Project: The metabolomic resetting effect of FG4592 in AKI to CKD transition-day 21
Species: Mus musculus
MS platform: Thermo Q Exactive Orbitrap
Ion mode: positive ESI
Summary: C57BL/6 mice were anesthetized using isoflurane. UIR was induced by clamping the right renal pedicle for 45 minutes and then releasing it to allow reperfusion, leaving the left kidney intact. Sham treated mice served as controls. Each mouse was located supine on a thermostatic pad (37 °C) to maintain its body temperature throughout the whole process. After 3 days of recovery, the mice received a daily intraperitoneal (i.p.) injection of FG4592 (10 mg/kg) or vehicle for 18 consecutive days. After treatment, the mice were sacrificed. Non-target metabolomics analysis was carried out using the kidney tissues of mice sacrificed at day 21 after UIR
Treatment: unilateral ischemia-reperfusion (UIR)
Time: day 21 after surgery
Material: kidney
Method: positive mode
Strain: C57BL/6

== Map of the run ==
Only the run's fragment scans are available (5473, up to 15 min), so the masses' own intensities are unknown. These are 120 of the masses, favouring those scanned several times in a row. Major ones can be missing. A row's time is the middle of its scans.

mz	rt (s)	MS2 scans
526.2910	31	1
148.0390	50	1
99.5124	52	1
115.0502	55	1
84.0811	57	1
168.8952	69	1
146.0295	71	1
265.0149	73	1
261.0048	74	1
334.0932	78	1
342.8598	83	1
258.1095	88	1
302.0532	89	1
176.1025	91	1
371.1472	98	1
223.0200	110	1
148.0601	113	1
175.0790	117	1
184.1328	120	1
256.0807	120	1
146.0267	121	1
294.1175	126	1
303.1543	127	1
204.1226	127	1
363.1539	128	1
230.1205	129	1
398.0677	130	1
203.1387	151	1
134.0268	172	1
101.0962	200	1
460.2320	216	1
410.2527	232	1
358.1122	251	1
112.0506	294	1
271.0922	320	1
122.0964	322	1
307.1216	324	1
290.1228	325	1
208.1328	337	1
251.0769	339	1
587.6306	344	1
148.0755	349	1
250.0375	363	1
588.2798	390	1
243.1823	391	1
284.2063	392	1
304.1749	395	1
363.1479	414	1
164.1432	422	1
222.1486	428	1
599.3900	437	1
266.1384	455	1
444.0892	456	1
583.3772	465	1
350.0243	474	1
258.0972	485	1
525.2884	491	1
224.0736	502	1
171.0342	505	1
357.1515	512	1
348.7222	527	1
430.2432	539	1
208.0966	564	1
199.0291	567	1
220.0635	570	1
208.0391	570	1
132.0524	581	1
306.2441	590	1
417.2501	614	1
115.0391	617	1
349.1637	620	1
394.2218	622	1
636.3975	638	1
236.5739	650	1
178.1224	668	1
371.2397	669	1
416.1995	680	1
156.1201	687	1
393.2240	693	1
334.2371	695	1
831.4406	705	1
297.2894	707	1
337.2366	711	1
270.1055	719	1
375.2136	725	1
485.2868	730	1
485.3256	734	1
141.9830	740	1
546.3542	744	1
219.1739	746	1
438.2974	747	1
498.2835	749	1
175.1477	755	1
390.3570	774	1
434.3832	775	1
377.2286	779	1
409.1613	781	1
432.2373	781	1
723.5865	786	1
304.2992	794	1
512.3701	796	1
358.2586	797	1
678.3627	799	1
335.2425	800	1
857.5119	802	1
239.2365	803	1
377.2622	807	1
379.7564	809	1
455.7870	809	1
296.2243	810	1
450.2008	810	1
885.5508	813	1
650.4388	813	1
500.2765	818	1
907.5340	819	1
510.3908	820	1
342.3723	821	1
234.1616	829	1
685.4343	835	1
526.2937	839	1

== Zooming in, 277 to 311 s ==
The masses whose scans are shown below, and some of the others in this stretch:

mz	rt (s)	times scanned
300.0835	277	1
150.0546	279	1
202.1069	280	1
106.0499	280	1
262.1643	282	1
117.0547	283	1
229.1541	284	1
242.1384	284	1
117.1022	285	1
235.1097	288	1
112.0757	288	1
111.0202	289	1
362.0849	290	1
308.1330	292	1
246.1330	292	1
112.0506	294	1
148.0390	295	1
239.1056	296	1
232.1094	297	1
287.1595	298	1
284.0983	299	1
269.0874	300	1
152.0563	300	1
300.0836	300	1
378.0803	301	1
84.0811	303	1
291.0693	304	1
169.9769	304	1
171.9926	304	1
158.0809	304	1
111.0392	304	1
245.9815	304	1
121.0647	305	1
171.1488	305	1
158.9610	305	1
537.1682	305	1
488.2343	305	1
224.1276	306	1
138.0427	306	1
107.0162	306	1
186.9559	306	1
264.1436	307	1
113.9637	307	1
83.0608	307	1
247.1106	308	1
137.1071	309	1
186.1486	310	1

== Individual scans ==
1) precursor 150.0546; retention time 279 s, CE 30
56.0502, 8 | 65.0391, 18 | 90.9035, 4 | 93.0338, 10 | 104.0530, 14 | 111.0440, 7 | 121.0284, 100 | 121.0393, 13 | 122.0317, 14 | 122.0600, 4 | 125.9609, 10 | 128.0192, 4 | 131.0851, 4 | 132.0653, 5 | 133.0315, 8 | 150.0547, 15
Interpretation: The ion is C8H8NO2+.
Peak formulas, by exact mass:
- 65.0391 C5H5+ loss of C3H3NO2
- 93.0338 C6H5O+ loss of C2H3NO
- 111.0440 C6H7O2+ loss of C2HN
- 121.0284 C7H5O2+ loss of CH3N
- 150.0547 precursor

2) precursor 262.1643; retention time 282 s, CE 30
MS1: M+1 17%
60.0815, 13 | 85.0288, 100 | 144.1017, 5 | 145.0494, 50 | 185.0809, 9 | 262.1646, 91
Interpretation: acylcarnitine; CAR 5:0;O; C12H23NO5; [M+H]+.
Peak formulas, by exact mass:
- 60.0815 C3H10N+
- 85.0288 C4H5O2+
- 144.1017 C7H14NO2+
- 145.0494 C6H9O4+
- 185.0809 C9H13O4+
- 262.1646 precursor

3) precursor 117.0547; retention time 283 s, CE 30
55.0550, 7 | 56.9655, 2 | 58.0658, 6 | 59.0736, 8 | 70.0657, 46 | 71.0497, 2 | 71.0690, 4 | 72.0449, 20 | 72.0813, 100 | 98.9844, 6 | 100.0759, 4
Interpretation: Fragments with one fitting formula: 72.0449 C3H6NO+. The spectrum may be mixed.

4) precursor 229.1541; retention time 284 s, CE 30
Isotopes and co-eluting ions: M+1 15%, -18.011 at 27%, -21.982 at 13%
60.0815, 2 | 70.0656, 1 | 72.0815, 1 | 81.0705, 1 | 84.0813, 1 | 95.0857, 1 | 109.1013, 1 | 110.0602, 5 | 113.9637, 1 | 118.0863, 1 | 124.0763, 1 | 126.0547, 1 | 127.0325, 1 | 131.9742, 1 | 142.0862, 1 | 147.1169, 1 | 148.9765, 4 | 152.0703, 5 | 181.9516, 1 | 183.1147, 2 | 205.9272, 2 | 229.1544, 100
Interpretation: The ion is C11H21N2O3+. Another ion of the same compound would help confirm this.
Peak formulas, by exact mass:
- 60.0815 C3H10N+
- 70.0656 C4H8N+
- 72.0815 C4H10N+
- 81.0705 C6H9+
- 84.0813 C5H10N+
- 95.0857 C7H11+
- 109.1013 C8H13+
- 110.0602 C6H8NO+
- 118.0863 C5H12NO2+
- 124.0763 C7H10NO+
- 126.0547 C6H8NO2+
- 142.0862 C7H12NO2+ loss of C4H9NO
- 152.0703 C8H10NO2+
- 229.1544 precursor

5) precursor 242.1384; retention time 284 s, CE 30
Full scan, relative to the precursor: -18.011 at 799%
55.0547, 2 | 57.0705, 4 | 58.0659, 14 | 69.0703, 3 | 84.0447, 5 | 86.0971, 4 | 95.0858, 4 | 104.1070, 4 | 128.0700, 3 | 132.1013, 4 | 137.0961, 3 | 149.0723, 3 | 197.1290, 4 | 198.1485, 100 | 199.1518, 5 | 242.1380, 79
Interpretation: The ion is C12H20NO4+.
Peak formulas, by exact mass:
- 58.0659 C3H8N+
- 84.0447 C4H6NO+
- 86.0971 C5H12N+
- 95.0858 C7H11+
- 132.1013 C6H14NO2+
- 198.1485 C11H20NO2+ loss of CO2
- 242.1380 precursor

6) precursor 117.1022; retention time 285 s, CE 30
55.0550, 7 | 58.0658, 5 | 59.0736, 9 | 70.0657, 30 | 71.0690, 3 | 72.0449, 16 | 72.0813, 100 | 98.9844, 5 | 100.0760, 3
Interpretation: The ion is C5H13N2O+.
Peak formulas, by exact mass:
- 55.0550 C4H7+ loss of CH6N2O
- 58.0658 C3H8N+ loss of C2H5NO
- 70.0657 C4H8N+ loss of CH5NO
- 72.0449 C3H6NO+ loss of C2H7N
- 72.0813 C4H10N+ loss of CH3NO

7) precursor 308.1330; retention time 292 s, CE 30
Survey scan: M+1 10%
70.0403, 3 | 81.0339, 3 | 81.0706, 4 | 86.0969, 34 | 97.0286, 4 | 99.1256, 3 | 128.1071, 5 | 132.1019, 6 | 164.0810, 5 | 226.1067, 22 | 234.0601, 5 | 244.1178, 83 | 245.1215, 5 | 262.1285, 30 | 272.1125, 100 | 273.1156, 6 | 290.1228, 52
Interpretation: Likely formula C12H21NO8 ([M+H]+, ion C12H22NO8+). Likely class: Carboxylic acids and derivatives.
Peak formulas, by exact mass:
- 81.0706 C6H9+
- 86.0969 C5H12N+
- 128.1071 C7H14NO+
- 132.1019 C6H14NO2+
- 244.1178 C11H18NO5+ loss of CH2O2 + H2O
- 262.1285 C11H20NO6+ loss of CH2O2
- 272.1125 C12H18NO6+ loss of 2 H2O
Structure candidates for C12H21NO8 [M+H]+, most likely first:
- CC(C)CC(NC(=O)C1OC(O)C(O)C(O)C1O)C(=O)O (in silico) (10%)
- not listed (90%)

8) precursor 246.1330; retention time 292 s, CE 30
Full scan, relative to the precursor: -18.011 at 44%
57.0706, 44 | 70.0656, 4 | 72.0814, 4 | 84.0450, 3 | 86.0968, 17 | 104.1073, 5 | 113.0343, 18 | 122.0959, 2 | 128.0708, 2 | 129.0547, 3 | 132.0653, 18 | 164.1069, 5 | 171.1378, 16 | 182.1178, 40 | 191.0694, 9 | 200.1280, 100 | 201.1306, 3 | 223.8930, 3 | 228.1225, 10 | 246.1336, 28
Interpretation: Likely formula C11H19NO5 ([M+H]+, ion C11H20NO5+).
Peak formulas, by exact mass:
- 57.0706 C4H9+
- 72.0814 C4H10N+
- 86.0968 C5H12N+
- 104.1073 C5H14NO+
- 132.0653 C5H10NO3+
- 164.1069 C10H14NO+
- 171.1378 C10H19O2+ loss of CHNO3
- 182.1178 C10H16NO2+ loss of CH2O2 + H2O
- 200.1280 C10H18NO3+ loss of CH2O2
- 228.1225 C11H18NO4+ loss of H2O
- 246.1336 precursor
Structure candidates for C11H19NO5 [M+H]+, most likely first:
- CC(C)CC(C(=O)O)N1CC(O)CC1C(=O)O (24%)
- CCC(C)C(C(=O)O)N1CC(O)CC1C(=O)O (in silico) (5%)
- not listed (71%)

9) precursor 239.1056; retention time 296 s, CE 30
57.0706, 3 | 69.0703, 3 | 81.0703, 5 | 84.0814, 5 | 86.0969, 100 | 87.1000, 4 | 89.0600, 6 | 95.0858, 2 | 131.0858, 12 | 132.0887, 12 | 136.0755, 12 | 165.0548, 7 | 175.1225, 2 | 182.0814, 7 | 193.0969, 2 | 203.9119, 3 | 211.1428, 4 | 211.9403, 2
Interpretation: Likely formula C8H18N2O4S ([M+H]+, ion C8H19N2O4S+). This scan alone may not settle the call.
Peak formulas, by exact mass:
- 81.0703 C6H9+
- 84.0814 C5H10N+
- 86.0969 C5H12N+
- 89.0600 C4H9O2+
- 136.0755 C8H10NO+

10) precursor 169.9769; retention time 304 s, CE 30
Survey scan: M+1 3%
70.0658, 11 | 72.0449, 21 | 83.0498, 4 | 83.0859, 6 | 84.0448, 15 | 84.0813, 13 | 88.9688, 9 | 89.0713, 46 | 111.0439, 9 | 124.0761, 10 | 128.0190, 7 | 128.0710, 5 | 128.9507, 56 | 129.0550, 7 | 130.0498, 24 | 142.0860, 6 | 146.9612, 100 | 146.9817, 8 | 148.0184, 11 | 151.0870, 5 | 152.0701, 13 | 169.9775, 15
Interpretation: Probably not a sample metabolite as such: iron adduct ion, FeC4H6N2O2+.

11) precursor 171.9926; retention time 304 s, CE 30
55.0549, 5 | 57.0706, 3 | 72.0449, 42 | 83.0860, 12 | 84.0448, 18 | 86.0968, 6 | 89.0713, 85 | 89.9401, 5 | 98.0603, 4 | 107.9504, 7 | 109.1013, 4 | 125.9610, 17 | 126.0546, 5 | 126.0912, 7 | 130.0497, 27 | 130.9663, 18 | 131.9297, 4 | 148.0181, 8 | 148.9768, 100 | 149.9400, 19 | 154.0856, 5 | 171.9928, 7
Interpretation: No confident match or formula. The spectrum may be mixed.

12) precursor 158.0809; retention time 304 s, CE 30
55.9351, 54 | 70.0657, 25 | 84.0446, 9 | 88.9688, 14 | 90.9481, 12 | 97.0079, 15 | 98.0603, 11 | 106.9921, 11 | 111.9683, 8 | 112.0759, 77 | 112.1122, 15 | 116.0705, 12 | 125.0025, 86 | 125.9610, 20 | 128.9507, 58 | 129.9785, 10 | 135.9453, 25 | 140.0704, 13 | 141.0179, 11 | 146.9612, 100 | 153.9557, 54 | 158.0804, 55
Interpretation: The ion is C7H12NO3+. Some main peaks are unassigned, so the spectrum may be mixed. The spectrum may be mixed.

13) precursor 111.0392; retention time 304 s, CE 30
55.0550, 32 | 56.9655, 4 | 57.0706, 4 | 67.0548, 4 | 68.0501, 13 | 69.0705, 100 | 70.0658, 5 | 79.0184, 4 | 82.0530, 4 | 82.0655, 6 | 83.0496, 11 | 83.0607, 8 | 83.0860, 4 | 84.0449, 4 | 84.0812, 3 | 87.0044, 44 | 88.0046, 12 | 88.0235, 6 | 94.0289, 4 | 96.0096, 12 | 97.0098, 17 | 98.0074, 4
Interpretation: Unknown. The spectrum may be mixed.

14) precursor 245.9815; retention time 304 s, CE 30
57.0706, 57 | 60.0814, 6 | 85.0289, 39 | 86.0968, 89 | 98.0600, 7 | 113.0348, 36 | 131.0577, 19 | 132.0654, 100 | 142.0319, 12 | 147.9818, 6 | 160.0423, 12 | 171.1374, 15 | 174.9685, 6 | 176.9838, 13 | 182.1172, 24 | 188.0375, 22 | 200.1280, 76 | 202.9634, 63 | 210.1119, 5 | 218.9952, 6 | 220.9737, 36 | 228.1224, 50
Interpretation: No confident match or formula. The spectrum may be mixed.

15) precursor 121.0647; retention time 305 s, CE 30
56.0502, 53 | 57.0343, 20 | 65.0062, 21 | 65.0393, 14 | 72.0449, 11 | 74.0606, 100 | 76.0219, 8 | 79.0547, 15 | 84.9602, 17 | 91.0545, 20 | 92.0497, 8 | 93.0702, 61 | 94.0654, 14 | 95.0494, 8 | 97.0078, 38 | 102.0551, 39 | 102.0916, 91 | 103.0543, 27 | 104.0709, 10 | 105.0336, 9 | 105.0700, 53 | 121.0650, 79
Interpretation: Tentative composition C8H9O+. Possibly formed in the source. The spectrum may be mixed.

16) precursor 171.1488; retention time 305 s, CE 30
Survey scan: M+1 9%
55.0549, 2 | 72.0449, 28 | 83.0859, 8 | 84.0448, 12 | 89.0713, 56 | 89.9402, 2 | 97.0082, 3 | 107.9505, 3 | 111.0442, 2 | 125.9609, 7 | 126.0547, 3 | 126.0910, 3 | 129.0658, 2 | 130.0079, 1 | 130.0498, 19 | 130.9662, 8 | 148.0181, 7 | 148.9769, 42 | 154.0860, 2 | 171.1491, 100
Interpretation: Tentative composition C9H19N2O+.
Peak formulas, by exact mass:
- 72.0449 C3H6NO+ loss of C6H13N
- 83.0859 C6H11+ loss of C3H8N2O
- 84.0448 C4H6NO+ loss of C5H13N
- 89.0713 C3H9N2O+ loss of C6H10
- 126.0910 C7H12NO+ loss of C2H7N
- 171.1491 precursor
Structure candidates for C9H18N2O [M+H]+, most likely first:
- 3-Cyclohexyl-1,1-dimethylurea, CN(C)C(=O)NC1CCCCC1 (40%)
- not listed (60%)

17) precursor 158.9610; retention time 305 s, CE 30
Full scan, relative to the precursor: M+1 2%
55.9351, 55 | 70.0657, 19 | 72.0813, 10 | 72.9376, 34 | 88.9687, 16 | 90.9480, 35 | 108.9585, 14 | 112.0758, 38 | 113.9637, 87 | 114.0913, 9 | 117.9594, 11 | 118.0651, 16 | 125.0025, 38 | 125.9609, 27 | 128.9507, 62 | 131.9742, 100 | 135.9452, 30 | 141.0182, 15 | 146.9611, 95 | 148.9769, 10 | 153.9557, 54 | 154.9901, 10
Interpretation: Likely inorganic or metal-containing ion.

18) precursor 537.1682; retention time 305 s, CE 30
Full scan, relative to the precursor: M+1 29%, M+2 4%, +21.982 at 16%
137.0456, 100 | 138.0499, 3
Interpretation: Tentative composition C20H25N8O10+.

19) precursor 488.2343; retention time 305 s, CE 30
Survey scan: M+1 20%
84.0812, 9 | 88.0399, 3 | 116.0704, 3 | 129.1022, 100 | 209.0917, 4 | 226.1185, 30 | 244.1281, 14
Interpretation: Likely Ac-SDKP, CC(=O)NC(CO)C(=O)NC(CC(=O)O)C(=O)NC(CCCCN)C(=O)N1CCCC1C(=O)O or a close isomer (C20H33N5O9, [M+H]+).
Peak formulas, by exact mass:
- 84.0812 C5H10N+
- 129.1022 C6H13N2O+
- 226.1185 C10H16N3O3+

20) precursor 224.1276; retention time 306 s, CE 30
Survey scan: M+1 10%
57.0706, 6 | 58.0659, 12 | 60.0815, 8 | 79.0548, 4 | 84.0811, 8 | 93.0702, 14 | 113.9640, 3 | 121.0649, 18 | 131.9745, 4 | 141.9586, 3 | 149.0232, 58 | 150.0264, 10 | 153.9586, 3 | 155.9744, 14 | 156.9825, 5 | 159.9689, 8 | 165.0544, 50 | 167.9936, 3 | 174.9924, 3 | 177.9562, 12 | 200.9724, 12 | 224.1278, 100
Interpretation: Tentative composition C12H18NO3+.

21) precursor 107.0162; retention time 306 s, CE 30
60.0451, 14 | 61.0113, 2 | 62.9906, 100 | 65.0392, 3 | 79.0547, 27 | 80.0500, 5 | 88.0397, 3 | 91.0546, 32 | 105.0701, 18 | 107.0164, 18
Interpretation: Not annotated. The spectrum may be mixed.

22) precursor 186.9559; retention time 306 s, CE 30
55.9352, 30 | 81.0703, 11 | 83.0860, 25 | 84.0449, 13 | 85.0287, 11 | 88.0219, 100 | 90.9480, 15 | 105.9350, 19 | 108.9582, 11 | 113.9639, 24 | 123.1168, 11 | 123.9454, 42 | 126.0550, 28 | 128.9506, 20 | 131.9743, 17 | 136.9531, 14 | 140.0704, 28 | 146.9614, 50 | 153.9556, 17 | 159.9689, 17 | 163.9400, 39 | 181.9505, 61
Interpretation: Probably not a sample metabolite as such: iron adduct ion, FeC4H5NO4+. The spectrum may be mixed.

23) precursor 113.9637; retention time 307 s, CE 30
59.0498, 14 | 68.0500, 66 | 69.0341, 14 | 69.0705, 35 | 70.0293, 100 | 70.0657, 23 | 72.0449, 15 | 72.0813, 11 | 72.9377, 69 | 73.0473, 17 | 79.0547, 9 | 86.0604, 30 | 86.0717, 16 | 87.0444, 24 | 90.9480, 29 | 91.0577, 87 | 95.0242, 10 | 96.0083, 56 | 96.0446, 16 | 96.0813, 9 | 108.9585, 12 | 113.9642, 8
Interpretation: Unassigned. The spectrum may be mixed.

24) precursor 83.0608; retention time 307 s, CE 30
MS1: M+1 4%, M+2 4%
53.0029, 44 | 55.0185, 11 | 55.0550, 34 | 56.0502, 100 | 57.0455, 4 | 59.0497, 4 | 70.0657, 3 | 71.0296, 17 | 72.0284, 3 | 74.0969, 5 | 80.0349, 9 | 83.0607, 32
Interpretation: Precursor loses HCN to 56.0502. Fragments with one fitting formula: 56.0502 C3H6N+.

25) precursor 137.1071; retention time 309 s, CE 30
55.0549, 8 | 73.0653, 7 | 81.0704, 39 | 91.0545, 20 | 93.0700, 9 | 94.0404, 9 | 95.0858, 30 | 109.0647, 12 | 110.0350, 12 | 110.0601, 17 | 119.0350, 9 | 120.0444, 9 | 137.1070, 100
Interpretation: The ion is C8H13N2+.
Peak formulas, by exact mass:
- 55.0549 C4H7+ loss of C4H6N2
- 81.0704 C6H9+ loss of C2H4N2
- 91.0545 C7H7+ loss of CH6N2
- 93.0700 C7H9+ loss of CH4N2
- 95.0858 C7H11+ loss of CH2N2
- 137.1070 precursor
Structure candidates for C8H12N2 [M+H]+, most likely first:
- Phenelzine, NNCCc1ccccc1 (10%)
- N,n-dimethyl-1,4-phenylenediamine, CN(C)c1ccc(N)cc1 (4%)
- not listed (86%)

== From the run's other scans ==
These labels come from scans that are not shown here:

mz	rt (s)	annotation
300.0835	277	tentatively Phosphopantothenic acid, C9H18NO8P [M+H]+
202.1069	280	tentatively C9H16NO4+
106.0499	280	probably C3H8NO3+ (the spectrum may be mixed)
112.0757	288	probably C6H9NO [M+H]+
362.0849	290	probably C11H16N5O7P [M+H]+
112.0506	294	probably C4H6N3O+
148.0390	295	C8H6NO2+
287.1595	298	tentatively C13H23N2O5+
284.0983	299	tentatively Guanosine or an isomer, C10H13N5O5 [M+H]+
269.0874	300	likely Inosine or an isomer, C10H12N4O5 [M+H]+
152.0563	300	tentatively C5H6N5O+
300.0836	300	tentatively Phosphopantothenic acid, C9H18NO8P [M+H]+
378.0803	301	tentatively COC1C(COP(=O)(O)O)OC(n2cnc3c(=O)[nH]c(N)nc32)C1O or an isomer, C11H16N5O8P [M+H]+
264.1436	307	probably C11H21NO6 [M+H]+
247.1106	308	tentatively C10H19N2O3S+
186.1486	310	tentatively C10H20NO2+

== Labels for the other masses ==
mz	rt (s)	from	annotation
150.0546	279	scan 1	C8H8NO2+
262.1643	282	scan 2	CAR 5:0;O, C12H23NO5 [M+H]+
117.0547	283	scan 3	not assigned
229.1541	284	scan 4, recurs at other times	probably C11H21N2O3+ (perhaps background, or a peak's tail)
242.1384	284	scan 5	C12H20NO4+
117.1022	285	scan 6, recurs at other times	C5H13N2O+ (perhaps background, or a peak's tail)
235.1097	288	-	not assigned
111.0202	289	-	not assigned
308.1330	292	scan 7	probably C12H21NO8 [M+H]+
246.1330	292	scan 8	probably C11H19NO5 [M+H]+
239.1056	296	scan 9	probably C8H18N2O4S [M+H]+
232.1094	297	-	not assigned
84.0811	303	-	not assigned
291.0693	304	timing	probably [M+Na]+ of the molecule that gives 269.0874 (likely Inosine or an isomer)
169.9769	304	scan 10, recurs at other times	probably an iron adduct ion (perhaps background, or a peak's tail)
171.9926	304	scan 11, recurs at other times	not assigned (perhaps background, or a peak's tail)
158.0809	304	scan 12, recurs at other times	probably C7H12NO3+ (the spectrum may be mixed) (perhaps background, or a peak's tail)
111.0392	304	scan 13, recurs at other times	not assigned (perhaps background, or a peak's tail)
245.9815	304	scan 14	not assigned
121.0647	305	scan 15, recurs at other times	tentatively C8H9O+ (the spectrum may be mixed) (perhaps background, or a peak's tail)
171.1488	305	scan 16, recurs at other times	tentatively C9H19N2O+ (perhaps background, or a peak's tail)
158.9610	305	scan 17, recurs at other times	probably an inorganic or metal-containing ion (perhaps background, or a peak's tail)
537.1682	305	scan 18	tentatively C20H25N8O10+
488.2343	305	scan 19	likely Ac-SDKP or an isomer, C20H33N5O9 [M+H]+
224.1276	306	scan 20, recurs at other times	tentatively C12H18NO3+ (perhaps background, or a peak's tail)
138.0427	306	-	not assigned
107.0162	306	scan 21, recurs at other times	not assigned (perhaps background, or a peak's tail)
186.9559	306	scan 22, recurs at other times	probably an iron adduct ion (perhaps background, or a peak's tail)
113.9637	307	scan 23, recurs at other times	not assigned (perhaps background, or a peak's tail)
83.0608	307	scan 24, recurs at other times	not assigned (perhaps background, or a peak's tail)
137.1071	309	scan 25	C8H13N2+

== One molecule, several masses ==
- At 300 s, 2 masses probably come from one molecule, likely Inosine or an isomer (C10H12N4O5): 269.0874 [M+H]+ and 291.0693 [M+Na]+.